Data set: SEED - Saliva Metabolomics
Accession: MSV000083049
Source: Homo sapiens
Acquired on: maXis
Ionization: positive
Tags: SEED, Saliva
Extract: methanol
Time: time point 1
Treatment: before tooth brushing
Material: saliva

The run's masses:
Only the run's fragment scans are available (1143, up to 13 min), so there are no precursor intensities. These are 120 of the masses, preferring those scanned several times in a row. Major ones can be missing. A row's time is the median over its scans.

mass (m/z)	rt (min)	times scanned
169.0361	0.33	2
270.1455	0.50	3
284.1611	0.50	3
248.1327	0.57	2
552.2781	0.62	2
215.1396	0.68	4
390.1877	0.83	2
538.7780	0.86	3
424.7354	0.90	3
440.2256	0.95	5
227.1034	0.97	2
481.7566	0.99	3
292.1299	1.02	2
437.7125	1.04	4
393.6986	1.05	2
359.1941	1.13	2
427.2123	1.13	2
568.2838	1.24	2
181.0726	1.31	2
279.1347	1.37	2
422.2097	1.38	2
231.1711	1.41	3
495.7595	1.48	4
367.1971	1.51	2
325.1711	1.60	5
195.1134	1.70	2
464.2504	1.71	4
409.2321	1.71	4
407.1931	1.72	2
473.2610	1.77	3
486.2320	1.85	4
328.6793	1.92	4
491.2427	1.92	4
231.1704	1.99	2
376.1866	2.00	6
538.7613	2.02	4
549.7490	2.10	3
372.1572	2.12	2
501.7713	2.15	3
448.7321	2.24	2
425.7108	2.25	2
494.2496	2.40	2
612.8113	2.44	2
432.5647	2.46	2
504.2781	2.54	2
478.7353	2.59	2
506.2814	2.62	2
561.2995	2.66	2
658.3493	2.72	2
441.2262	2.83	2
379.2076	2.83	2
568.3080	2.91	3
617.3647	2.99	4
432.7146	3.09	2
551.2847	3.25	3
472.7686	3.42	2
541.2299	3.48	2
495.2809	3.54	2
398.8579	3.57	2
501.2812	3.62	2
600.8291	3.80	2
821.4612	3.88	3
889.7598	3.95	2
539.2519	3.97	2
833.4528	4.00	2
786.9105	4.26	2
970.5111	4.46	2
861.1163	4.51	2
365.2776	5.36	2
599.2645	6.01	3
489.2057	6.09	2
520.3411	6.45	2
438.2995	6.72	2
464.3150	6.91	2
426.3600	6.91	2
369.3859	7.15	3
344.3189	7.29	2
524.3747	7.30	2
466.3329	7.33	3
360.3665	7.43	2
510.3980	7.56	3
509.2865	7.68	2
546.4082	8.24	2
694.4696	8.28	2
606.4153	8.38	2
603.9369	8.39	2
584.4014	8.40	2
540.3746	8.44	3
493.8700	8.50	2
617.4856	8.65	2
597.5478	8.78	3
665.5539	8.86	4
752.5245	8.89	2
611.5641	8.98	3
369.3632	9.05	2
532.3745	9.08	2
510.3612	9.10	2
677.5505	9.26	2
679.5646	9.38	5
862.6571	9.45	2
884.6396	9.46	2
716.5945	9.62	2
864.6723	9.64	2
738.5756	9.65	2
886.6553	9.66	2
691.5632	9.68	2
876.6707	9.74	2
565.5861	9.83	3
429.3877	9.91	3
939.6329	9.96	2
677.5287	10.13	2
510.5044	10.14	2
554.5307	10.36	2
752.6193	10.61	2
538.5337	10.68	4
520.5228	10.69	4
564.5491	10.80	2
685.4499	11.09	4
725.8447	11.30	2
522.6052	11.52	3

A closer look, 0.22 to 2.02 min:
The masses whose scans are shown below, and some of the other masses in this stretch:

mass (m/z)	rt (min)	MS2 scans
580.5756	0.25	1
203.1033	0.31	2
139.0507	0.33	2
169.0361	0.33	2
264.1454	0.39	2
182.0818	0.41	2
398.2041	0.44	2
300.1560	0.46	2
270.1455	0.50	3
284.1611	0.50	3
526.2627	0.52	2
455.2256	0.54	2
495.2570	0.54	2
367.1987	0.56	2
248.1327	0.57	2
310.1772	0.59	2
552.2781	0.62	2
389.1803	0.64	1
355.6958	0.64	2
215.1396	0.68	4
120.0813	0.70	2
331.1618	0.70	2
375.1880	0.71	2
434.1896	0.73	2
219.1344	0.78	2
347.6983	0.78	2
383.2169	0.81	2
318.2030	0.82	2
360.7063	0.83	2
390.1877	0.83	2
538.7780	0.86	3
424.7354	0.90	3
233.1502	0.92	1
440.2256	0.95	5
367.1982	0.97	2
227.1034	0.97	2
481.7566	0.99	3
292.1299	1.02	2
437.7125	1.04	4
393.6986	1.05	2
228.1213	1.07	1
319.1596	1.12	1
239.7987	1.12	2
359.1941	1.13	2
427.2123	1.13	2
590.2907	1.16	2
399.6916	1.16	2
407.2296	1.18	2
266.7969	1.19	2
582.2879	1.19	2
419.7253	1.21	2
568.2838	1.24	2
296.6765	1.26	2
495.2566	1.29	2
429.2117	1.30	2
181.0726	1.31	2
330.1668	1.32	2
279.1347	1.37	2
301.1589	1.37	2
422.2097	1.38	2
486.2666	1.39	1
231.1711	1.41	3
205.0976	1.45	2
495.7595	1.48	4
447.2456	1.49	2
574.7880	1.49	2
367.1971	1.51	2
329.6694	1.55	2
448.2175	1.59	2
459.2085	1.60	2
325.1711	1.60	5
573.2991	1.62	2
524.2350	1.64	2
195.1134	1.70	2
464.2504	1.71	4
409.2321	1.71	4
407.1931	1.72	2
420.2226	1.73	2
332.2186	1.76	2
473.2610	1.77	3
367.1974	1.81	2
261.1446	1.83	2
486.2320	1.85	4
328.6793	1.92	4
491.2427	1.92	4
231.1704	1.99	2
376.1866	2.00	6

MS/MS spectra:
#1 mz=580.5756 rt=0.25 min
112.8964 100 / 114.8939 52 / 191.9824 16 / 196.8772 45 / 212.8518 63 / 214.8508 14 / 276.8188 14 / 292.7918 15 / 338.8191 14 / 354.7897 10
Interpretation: Likely inorganic or metal-containing ion. Estimated probability 0.65.

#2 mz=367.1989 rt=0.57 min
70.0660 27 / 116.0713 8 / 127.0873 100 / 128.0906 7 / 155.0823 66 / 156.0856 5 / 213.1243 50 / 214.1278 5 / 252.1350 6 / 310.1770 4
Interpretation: [M+H]+ of C17H26N4O5; a weak lead is NCC(=O)N1CCCC1C(=O)N1CCCC1C(=O)N1CCCC1C(=O)O or something close to it. Estimated probability 0.65. Class: Polypeptides.
Annotated peaks:
70.0660 = C4H8N+
116.0713 = C5H10NO2+
127.0873 = C6H11N2O+
155.0823 = C7H11N2O2+
213.1243 = C10H17N2O3+
252.1350 = C12H18N3O3+

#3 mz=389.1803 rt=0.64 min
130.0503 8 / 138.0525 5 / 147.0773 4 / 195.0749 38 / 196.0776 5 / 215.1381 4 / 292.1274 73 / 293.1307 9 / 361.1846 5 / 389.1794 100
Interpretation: Comes out with scan 2, and together they fit one molecule, C17H26N4O5, as [M+H]+ there and [M+Na]+ here. Without that clue: By mass alone: 147.0773 C5H11N2O3+, 130.0503 C5H8NO3+.

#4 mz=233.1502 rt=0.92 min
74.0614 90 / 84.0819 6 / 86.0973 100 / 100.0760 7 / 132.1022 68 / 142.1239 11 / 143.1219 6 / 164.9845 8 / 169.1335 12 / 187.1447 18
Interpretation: [M+H]+ of C10H20N2O4; a weak lead is Threonylleucine, CC(C)CC(NC(=O)C(N)C(C)O)C(=O)O or something close to it. Estimated probability 0.63. Class: Carboxylic acids and derivatives.
Annotated peaks:
74.0614 = C3H8NO+
84.0819 = C5H10N+
86.0973 = C5H12N+
100.0760 = C5H10NO+
132.1022 = C6H14NO2+
142.1239 = C8H16NO+ (loss of C2H5NO3)
169.1335 = C9H17N2O+ (loss of CH2O2 + H2O)
187.1447 = C9H19N2O2+ (loss of CH2O2)
Candidates for C10H20N2O4 [M+H]+, with the chance of each:
0.50 Threonylleucine, CC(C)CC(NC(=O)C(N)C(C)O)C(=O)O
0.07 Thr-Ile, CCC(C)C(NC(=O)C(N)C(C)O)C(=O)O
0.43 something else

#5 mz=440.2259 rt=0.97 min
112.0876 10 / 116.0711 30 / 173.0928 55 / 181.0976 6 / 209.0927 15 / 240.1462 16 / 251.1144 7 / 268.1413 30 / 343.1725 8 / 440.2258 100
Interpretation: Likely formula C18H29N7O6 ([M+H]+, ion C18H30N7O6+). Estimated probability 0.98. Class: Polypeptides.
Annotated peaks:
112.0876 = C5H10N3+
116.0711 = C5H10NO2+
173.0928 = C7H13N2O3+
181.0976 = C9H13N2O2+
209.0927 = C10H13N2O3+
251.1144 = C11H15N4O3+
268.1413 = C11H18N5O3+
440.2258 = precursor
Candidates for C18H29N7O6 [M+H]+, with the chance of each:
0.21 N=C(N)NCCCC(NC(=O)C1CCC(=O)N1)C(=O)NCC(=O)N1CCCC1C(=O)O (in silico)
0.79 something else

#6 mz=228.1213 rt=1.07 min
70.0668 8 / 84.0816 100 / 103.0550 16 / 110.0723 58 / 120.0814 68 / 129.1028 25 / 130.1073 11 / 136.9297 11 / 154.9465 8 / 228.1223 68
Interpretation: By mass alone: 84.0816 C5H10N+. Possible markers: 84.0816 (lysine or pipecolate immonium).

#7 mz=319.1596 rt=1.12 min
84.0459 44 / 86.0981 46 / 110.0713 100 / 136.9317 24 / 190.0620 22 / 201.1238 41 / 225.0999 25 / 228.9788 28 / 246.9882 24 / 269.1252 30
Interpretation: By mass alone: 110.0713 C5H8N3+. Possible markers: 110.0713 (histidine immonium).

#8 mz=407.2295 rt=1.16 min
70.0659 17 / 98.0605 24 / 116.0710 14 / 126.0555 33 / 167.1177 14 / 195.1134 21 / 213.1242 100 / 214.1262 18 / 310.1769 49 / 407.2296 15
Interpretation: Likely formula C20H30N4O5 ([M+H]+, ion C20H31N4O5+). Estimated probability 0.99.
Annotated peaks:
70.0659 = C4H8N+
98.0605 = C5H8NO+
116.0710 = C5H10NO2+
126.0555 = C6H8NO2+
195.1134 = C10H15N2O2+
213.1242 = C10H17N2O3+
310.1769 = C15H24N3O4+ (loss of C5H7NO)
407.2296 = precursor
Candidates for C20H30N4O5 [M+H]+, with the chance of each:
0.22 O=C(O)C1CCCN1C(=O)C1CCCN1C(=O)C1CCCN1C(=O)C1CCCN1 (in silico)
0.04 O=C(OC(=O)C1CCCN1C(=O)C1CCCN1)C1CCCN1C(=O)C1CCCN1
0.74 something else

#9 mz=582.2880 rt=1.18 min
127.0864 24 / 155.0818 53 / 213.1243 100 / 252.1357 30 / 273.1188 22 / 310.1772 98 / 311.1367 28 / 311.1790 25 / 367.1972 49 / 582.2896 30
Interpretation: Likely formula C25H39N7O9 ([M+H]+, ion C25H40N7O9+). Estimated probability 0.94.
Annotated peaks:
155.0818 = C7H11N2O2+
213.1243 = C10H17N2O3+
252.1357 = C12H18N3O3+
273.1188 = C9H21O9+
310.1772 = C15H24N3O4+
582.2896 = precursor
Candidates for C25H39N7O9 [M+H]+, with the chance of each:
0.22 NC(=O)CCC(NC(=O)C(N)CO)C(=O)NCC(=O)N1CCCC1C(=O)N1CCCC1C(=O)N1CCCC1C(=O)O (in silico)
0.78 something else

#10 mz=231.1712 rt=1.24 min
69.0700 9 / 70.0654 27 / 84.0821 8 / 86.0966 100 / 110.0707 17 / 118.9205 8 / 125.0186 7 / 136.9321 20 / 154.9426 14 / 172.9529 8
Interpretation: Likely formula C11H22N2O3 ([M+H]+, ion C11H23N2O3+). Estimated probability 0.93. Class: Carboxylic acids and derivatives.
Annotated peaks:
69.0700 = C5H9+
70.0654 = C4H8N+
84.0821 = C5H10N+
86.0966 = C5H12N+

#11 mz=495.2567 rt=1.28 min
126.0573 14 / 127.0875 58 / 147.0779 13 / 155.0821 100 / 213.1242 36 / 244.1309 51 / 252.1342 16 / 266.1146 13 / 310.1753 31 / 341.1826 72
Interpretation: Likely formula C22H34N6O7 ([M+H]+, ion C22H35N6O7+). Estimated probability 0.97. Class: Polypeptides.
Annotated peaks:
127.0875 = C6H11N2O+
147.0779 = C5H11N2O3+
155.0821 = C7H11N2O2+
213.1242 = C10H17N2O3+
244.1309 = C10H18N3O4+
266.1146 = C12H16N3O4+
341.1826 = C15H25N4O5+
Candidates for C22H34N6O7 [M+H]+, with the chance of each:
0.23 NCC(=O)N1CCCC1C(=O)N1CCCC1C(=O)N1CCCC1C(=O)NC(CCC(N)=O)C(=O)O (in silico)
0.77 something else

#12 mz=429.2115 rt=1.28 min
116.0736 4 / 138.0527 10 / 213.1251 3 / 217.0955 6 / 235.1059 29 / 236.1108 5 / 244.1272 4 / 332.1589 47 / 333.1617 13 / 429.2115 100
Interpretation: Likely formula C20H30N4O5 ([M+Na]+, ion C20H30N4NaO5+). Estimated probability 0.95.
Annotated peaks:
213.1251 = C10H17N2O3+
217.0955 = C10H14N2NaO2+
244.1272 = C8H19N3NaO4+
332.1589 = C15H23N3NaO4+ (loss of C5H7NO)
429.2115 = precursor
Candidates for C20H30N4O5 [M+Na]+, with the chance of each:
0.20 O=C(O)C1CCCN1C(=O)C1CCCN1C(=O)C1CCCN1C(=O)C1CCCN1 (in silico)
0.10 O=C(OC(=O)C1CCCN1C(=O)C1CCCN1)C1CCCN1C(=O)C1CCCN1
0.70 something else

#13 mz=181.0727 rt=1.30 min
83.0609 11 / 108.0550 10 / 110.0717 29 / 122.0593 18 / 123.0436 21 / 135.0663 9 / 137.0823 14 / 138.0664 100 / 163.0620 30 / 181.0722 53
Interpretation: Putatively Theobromine (C7H8N4O2, [M+H]+): Cn1cnc2c1c(=O)[nH]c(=O)n2C.
Annotated peaks:
83.0609 = C4H7N2+ (loss of C3H2N2O2)
110.0717 = C5H8N3+ (loss of C2HNO2)
122.0593 = C5H6N4+•
123.0436 = C5H5N3O+•
137.0823 = C6H9N4+ (loss of CO2)
138.0664 = C6H8N3O+ (loss of HNCO)
163.0620 = C7H7N4O+ (loss of H2O)
181.0722 = precursor

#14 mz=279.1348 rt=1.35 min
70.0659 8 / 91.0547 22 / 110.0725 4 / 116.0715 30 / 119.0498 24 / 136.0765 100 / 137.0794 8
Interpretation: [M+H]+ of tyrosyl-proline (C14H18N2O4); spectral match. c1(CC(N)C(=O)N2CCCC2C(=O)O)ccc(O)cc1. Belongs to Organic acids and derivatives > Carboxylic acids and derivatives.
Annotated peaks:
70.0659 = C4H8N+ pyrrolinium (proline/pyrrolidine immonium)
91.0547 = C7H7+ benzyl/tropylium
116.0715 = C5H10NO2+ (piece *N1CCCC1C(=O)O)
119.0498 = C8H7O+
136.0765 = C8H10NO+ tyrosine immonium

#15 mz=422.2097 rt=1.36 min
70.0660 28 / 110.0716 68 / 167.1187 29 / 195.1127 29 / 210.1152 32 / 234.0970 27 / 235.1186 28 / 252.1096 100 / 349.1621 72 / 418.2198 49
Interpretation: By mass alone: 167.1187 C9H15N2O+, 110.0716 C5H8N3+, 70.0660 C4H8N+. Possible markers: 110.0716 (histidine immonium), 70.0660 (proline immonium).

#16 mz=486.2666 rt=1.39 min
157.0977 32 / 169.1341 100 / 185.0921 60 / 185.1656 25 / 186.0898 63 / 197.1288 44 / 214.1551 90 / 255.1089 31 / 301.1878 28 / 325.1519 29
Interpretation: No confident match or formula.

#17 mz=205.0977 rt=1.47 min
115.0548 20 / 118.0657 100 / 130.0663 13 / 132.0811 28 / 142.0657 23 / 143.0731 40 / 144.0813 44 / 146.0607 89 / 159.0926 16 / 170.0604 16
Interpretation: [M+H]+, C11H12N2O2, NC(Cc1c[nH]c2ccccc12)C(=O)O, Tryptophan [level 2].
Annotated peaks:
115.0548 = C9H7+ (loss of C2H6N2O2)
118.0657 = C8H8N+ (piece *c1c[nH]c2ccccc12)
130.0663 = C9H8N+ indolylmethyl (quinolinium)
132.0811 = C9H10N+ (piece *Cc1c[nH]c2ccccc12)
142.0657 = C10H8N+ (loss of CH5NO2)
143.0731 = C10H9N+•
144.0813 = C10H10N+ (loss of CH3NO2)
146.0607 = C9H8NO+ (loss of C2H5NO)
159.0926 = C10H11N2+ tryptophan immonium
170.0604 = C11H8NO+ (loss of H2O + NH3)

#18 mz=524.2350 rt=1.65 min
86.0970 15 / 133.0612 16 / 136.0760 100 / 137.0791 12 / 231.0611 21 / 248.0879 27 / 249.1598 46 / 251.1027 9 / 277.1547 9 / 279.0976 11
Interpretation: Likely formula C23H33N5O9 ([M+H]+, ion C23H34N5O9+). Estimated probability 1.00. Class: Polypeptides.
Annotated peaks:
86.0970 = C5H12N+
133.0612 = C4H9N2O3+
136.0760 = C8H10NO+
231.0611 = C6H9N5O5+•
249.1598 = C12H19N5O+•

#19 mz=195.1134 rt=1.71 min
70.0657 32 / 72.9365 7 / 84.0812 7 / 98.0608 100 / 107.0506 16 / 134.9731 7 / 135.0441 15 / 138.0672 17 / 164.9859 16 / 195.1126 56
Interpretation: Composition C10H15N2O2+; not identified further. Estimated probability 1.00.
Annotated peaks:
70.0657 = C4H8N+
84.0812 = C5H10N+
98.0608 = C5H8NO+ (loss of C5H7NO)
107.0506 = C7H7O+ (loss of C3H8N2O)
135.0441 = C8H7O2+ (loss of C2H8N2)
195.1126 = precursor

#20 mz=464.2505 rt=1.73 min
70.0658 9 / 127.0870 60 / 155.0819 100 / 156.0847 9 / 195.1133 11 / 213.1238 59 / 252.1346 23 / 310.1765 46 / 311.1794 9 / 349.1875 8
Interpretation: [M+H]+ of C22H33N5O6; probably NCC(=O)N1CCCC1C(=O)N1CCCC1C(=O)N1CCCC1C(=O)N1CCCC1C(=O)O or a near isomer. Estimated probability 0.74. Class: Polypeptides.
Annotated peaks:
70.0658 = C4H8N+
127.0870 = C6H11N2O+
155.0819 = C7H11N2O2+
195.1133 = C10H15N2O2+
213.1238 = C10H17N2O3+
252.1346 = C12H18N3O3+
349.1875 = C17H25N4O4+

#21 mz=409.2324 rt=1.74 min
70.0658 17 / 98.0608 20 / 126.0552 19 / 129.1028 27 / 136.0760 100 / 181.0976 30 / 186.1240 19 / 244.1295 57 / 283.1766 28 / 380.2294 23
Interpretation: By mass alone: 98.0608 C5H8NO+, 70.0658 C4H8N+. Possible markers: 70.0658 (proline immonium).

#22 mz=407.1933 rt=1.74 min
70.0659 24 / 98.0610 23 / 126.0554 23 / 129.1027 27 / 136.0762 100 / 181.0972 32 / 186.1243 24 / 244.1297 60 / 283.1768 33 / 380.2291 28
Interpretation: [M+H]+ of C19H26N4O6; a weak lead is Tyr-Gln-Pro, NC(=O)CCC(NC(=O)C(N)Cc1ccc(O)cc1)C(=O)N1CCCC1C(=O)O or something close to it. Estimated probability 0.55. Class: Carboxylic acids and derivatives.
Annotated peaks:
70.0659 = C4H8N+
98.0610 = C5H8NO+
126.0554 = C6H8NO2+
129.1027 = C6H13N2O+
136.0762 = C8H10NO+
181.0972 = C9H13N2O2+
186.1243 = C8H16N3O2+
244.1297 = C10H18N3O4+

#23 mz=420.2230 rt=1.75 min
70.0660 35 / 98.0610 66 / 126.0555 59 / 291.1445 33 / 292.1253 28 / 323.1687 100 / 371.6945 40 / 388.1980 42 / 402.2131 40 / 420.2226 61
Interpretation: Precursor loses H2O to 402.2131, CH4O to 388.1980. By mass alone: 126.0555 C6H8NO2+, 98.0610 C5H8NO+, 70.0660 C4H8N+. Possible markers: 70.0660 (proline immonium).

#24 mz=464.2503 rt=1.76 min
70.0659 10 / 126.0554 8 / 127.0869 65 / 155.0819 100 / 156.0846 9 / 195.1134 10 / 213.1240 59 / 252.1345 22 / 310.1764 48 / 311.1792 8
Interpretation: [M+H]+ of C22H33N5O6; probably NCC(=O)N1CCCC1C(=O)N1CCCC1C(=O)N1CCCC1C(=O)N1CCCC1C(=O)O or a near isomer. Estimated probability 0.74. Class: Polypeptides.
Annotated peaks:
70.0659 = C4H8N+
126.0554 = C6H8NO2+
127.0869 = C6H11N2O+
155.0819 = C7H11N2O2+
195.1134 = C10H15N2O2+
213.1240 = C10H17N2O3+

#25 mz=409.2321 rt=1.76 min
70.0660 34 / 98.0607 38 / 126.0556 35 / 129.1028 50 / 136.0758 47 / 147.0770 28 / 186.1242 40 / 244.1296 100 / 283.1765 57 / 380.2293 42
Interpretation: By mass alone: 147.0770 C5H11N2O3+, 126.0556 C6H8NO2+, 98.0607 C5H8NO+, 70.0660 C4H8N+. Possible markers: 70.0660 (proline immonium).

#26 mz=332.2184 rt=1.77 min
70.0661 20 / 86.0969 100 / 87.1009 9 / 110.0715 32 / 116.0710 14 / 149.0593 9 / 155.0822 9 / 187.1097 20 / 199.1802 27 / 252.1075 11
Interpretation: Likely formula C15H29N3O5 ([M+H]+, ion C15H30N3O5+). A better scan would help confirm this. Estimated probability 0.82.
Annotated peaks:
70.0661 = C4H8N+
86.0969 = C5H12N+
110.0715 = C5H8N3+
116.0710 = C5H10NO2+
155.0822 = C7H11N2O2+
187.1097 = C8H15N2O3+
Candidates for C15H29N3O5 [M+H]+, with the chance of each:
0.08 Ile-Ile-Ser, CCC(C)C(N)C(=O)NC(C(=O)NC(CO)C(=O)O)C(C)CC
0.06 Ile-Leu-Ser, CCC(C)C(N)C(=O)NC(CC(C)C)C(=O)NC(CO)C(=O)O
0.05 Leu-Ile-Ser, CCC(C)C(NC(=O)C(N)CC(C)C)C(=O)NC(CO)C(=O)O
0.04 Leu-Leu-Ser, CC(C)CC(N)C(=O)NC(CC(C)C)C(=O)NC(CO)C(=O)O
0.77 something else

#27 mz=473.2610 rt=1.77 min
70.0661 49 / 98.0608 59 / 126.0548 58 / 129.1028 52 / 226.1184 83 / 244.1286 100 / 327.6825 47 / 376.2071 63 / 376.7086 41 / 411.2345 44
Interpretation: By mass alone: 129.1028 C6H13N2O+, 98.0608 C5H8NO+, 70.0661 C4H8N+. Possible markers: 70.0661 (proline immonium).

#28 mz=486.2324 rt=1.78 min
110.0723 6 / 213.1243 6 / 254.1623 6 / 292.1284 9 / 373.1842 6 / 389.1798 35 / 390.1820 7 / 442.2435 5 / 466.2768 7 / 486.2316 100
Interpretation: Precursor loses CO2 to 442.2435.

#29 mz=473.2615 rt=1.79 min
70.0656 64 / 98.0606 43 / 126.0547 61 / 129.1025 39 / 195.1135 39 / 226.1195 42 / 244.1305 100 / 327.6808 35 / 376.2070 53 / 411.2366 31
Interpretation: By mass alone: 98.0606 C5H8NO+, 70.0656 C4H8N+. Possible markers: 70.0656 (proline immonium).

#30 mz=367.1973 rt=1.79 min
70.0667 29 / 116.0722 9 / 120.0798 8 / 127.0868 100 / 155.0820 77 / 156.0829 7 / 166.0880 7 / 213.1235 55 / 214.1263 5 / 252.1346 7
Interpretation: [M+H]+ of C17H26N4O5; probably NCC(=O)N1CCCC1C(=O)N1CCCC1C(=O)N1CCCC1C(=O)O or a near isomer. Estimated probability 0.70. Class: Polypeptides. A better scan would help confirm this.
Annotated peaks:
116.0722 = C5H10NO2+
127.0868 = C6H11N2O+
155.0820 = C7H11N2O2+
166.0880 = C9H12NO2+
252.1346 = C12H18N3O3+

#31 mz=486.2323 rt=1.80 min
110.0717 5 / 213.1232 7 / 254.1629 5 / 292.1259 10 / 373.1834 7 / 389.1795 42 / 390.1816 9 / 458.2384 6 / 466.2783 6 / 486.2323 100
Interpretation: Ion formula probably C22H33N5NaO6+. This ion alone may not settle the call.

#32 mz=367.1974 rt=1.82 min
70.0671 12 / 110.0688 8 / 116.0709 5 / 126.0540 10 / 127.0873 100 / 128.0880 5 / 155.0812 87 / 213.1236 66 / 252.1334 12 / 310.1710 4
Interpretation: Ion formula probably C17H27N4O5+. A better scan would help confirm this.

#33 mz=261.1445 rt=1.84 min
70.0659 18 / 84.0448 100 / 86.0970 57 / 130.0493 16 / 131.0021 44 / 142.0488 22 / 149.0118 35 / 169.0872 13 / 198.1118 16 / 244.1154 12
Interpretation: Ion formula probably C11H21N2O5+. A better scan would help confirm this. Estimated probability 0.70.
Annotated peaks:
70.0659 = C4H8N+
84.0448 = C4H6NO+
86.0970 = C5H12N+
169.0872 = C9H13O3+ (loss of C2H8N2O2)
Candidates for C11H20N2O5 [M+H]+, with the chance of each:
0.28 gamma-Glutamylleucine, CC(C)CC(NC(=O)CCC(N)C(=O)O)C(=O)O
0.20 gamma-Glu-Ile, CCC(C)C(NC(=O)CCC(N)C(=O)O)C(=O)O
0.03 Glu-Leu, CC(C)CC(NC(=O)C(N)CCC(=O)O)C(=O)O
0.49 something else

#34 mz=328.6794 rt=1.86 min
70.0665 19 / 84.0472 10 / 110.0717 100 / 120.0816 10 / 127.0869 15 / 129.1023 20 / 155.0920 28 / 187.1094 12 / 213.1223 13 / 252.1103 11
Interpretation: By mass alone: 120.0816 C8H10N+, 110.0717 C5H8N3+. Possible markers: 110.0717 (histidine immonium).

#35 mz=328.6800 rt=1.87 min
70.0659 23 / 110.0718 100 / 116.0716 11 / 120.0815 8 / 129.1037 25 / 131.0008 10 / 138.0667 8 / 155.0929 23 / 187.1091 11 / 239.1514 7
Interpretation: By mass alone: 120.0815 C8H10N+, 116.0716 C5H10NO2+, 110.0718 C5H8N3+, 70.0659 C4H8N+. Possible markers: 110.0718 (histidine immonium), 70.0659 (proline immonium).

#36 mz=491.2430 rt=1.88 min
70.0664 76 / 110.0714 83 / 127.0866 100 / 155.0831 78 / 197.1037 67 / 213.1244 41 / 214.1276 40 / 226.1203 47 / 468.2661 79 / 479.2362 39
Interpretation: By mass alone: 110.0714 C5H8N3+. Possible markers: 110.0714 (histidine immonium).

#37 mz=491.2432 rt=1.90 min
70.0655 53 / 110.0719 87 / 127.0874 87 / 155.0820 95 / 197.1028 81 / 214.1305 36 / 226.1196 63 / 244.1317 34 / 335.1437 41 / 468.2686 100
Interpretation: By mass alone: 127.0874 C6H11N2O+, 110.0719 C5H8N3+, 70.0655 C4H8N+. Possible markers: 110.0719 (histidine immonium), 70.0655 (proline immonium).

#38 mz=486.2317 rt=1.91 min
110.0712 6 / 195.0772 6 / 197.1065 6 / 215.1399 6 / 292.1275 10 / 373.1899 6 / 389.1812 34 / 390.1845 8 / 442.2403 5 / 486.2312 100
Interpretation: Unknown.

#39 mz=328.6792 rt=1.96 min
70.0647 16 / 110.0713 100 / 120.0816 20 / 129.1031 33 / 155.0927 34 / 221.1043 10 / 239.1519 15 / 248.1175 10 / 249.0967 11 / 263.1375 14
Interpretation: By mass alone: 120.0816 C8H10N+, 110.0713 C5H8N3+. Possible markers: 120.0816 (phenylalanine immonium), 110.0713 (histidine immonium).

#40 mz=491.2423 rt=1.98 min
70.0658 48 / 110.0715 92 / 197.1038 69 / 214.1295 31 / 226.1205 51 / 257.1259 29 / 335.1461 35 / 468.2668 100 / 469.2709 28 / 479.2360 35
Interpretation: By mass alone: 110.0715 C5H8N3+, 70.0658 C4H8N+. Possible markers: 110.0715 (histidine immonium), 70.0658 (proline immonium).

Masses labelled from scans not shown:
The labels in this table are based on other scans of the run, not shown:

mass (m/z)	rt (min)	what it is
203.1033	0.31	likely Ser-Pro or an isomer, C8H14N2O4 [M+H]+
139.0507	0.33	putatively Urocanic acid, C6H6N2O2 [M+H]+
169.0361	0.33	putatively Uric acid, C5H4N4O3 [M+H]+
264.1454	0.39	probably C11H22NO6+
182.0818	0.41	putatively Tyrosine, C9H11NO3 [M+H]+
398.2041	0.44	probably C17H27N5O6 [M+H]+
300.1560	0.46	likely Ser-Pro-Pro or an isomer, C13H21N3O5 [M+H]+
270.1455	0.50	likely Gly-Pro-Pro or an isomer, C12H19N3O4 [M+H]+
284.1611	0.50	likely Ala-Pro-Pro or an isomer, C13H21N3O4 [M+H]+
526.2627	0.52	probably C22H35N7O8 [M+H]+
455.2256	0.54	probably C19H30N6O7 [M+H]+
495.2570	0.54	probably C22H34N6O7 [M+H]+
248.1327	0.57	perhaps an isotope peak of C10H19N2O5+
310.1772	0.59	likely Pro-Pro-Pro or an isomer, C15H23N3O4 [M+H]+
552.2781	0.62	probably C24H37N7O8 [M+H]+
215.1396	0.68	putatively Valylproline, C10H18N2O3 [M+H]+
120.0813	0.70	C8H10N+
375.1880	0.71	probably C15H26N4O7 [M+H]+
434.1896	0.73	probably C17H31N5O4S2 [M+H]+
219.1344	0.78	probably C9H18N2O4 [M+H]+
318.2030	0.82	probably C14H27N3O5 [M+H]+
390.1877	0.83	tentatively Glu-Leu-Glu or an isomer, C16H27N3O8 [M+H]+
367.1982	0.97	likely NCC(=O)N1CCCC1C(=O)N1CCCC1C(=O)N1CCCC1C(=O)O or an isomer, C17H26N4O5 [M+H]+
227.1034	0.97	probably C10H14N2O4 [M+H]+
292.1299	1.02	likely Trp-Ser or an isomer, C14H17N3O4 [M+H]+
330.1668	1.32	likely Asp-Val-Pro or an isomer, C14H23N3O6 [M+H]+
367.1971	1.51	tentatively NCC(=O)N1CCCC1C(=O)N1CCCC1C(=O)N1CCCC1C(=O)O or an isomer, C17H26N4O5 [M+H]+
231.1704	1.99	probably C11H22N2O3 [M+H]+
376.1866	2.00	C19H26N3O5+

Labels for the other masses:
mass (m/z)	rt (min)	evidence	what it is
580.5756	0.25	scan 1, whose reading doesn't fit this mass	unknown
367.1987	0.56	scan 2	tentatively NCC(=O)N1CCCC1C(=O)N1CCCC1C(=O)N1CCCC1C(=O)O or an isomer, C17H26N4O5 [M+H]+
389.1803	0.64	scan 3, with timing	probably [M+Na]+ of the molecule that gives 367.1987 (tentatively NCC(=O)N1CCCC1C(=O)N1CCCC1C(=O)N1CCCC1C(=O)O or an isomer)
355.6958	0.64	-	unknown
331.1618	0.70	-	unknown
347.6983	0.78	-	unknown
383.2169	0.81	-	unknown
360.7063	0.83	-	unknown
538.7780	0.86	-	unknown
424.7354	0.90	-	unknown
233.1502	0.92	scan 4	tentatively Threonylleucine or an isomer, C10H20N2O4 [M+H]+
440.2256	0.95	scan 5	probably C18H29N7O6 [M+H]+
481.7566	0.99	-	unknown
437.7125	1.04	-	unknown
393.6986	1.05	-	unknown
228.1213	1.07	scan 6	unknown
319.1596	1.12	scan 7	unknown
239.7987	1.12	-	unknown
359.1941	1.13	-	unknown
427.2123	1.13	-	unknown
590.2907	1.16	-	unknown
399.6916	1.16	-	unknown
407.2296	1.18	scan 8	probably C20H30N4O5 [M+H]+
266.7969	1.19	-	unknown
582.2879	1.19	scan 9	probably C25H39N7O9 [M+H]+
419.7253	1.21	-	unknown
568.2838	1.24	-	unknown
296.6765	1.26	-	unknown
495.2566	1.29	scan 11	probably C22H34N6O7 [M+H]+
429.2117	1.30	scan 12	probably C20H30N4O5 [M+Na]+
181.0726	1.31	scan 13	putatively Theobromine, C7H8N4O2 [M+H]+
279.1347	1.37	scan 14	putatively tyrosyl-proline, C14H18N2O4 [M+H]+
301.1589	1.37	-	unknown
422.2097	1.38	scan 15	unknown
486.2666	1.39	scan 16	unknown
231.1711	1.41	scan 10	probably C11H22N2O3 [M+H]+
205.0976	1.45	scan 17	putatively Tryptophan, C11H12N2O2 [M+H]+
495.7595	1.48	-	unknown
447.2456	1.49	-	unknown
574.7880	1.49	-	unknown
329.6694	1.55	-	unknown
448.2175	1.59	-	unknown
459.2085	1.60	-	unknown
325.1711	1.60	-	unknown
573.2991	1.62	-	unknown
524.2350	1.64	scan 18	probably C23H33N5O9 [M+H]+
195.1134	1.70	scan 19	C10H15N2O2+
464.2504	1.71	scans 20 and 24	likely NCC(=O)N1CCCC1C(=O)N1CCCC1C(=O)N1CCCC1C(=O)N1CCCC1C(=O)O or an isomer, C22H33N5O6 [M+H]+
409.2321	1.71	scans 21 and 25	unknown
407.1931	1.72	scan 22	tentatively Tyr-Gln-Pro or an isomer, C19H26N4O6 [M+H]+
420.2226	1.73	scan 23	unknown
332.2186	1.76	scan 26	probably C15H29N3O5 [M+H]+
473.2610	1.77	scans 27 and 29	unknown
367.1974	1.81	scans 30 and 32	likely NCC(=O)N1CCCC1C(=O)N1CCCC1C(=O)N1CCCC1C(=O)O or an isomer, C17H26N4O5 [M+H]+
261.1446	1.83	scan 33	tentatively C11H21N2O5+
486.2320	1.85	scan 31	tentatively C22H33N5NaO6+
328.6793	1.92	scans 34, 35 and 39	unknown
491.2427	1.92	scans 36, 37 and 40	unknown

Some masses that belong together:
- At 0.56 min, 2 masses probably come from one molecule, tentatively NCC(=O)N1CCCC1C(=O)N1CCCC1C(=O)N1CCCC1C(=O)O or an isomer (C17H26N4O5): 367.1987 [M+H]+ and 389.1803 [M+Na]+.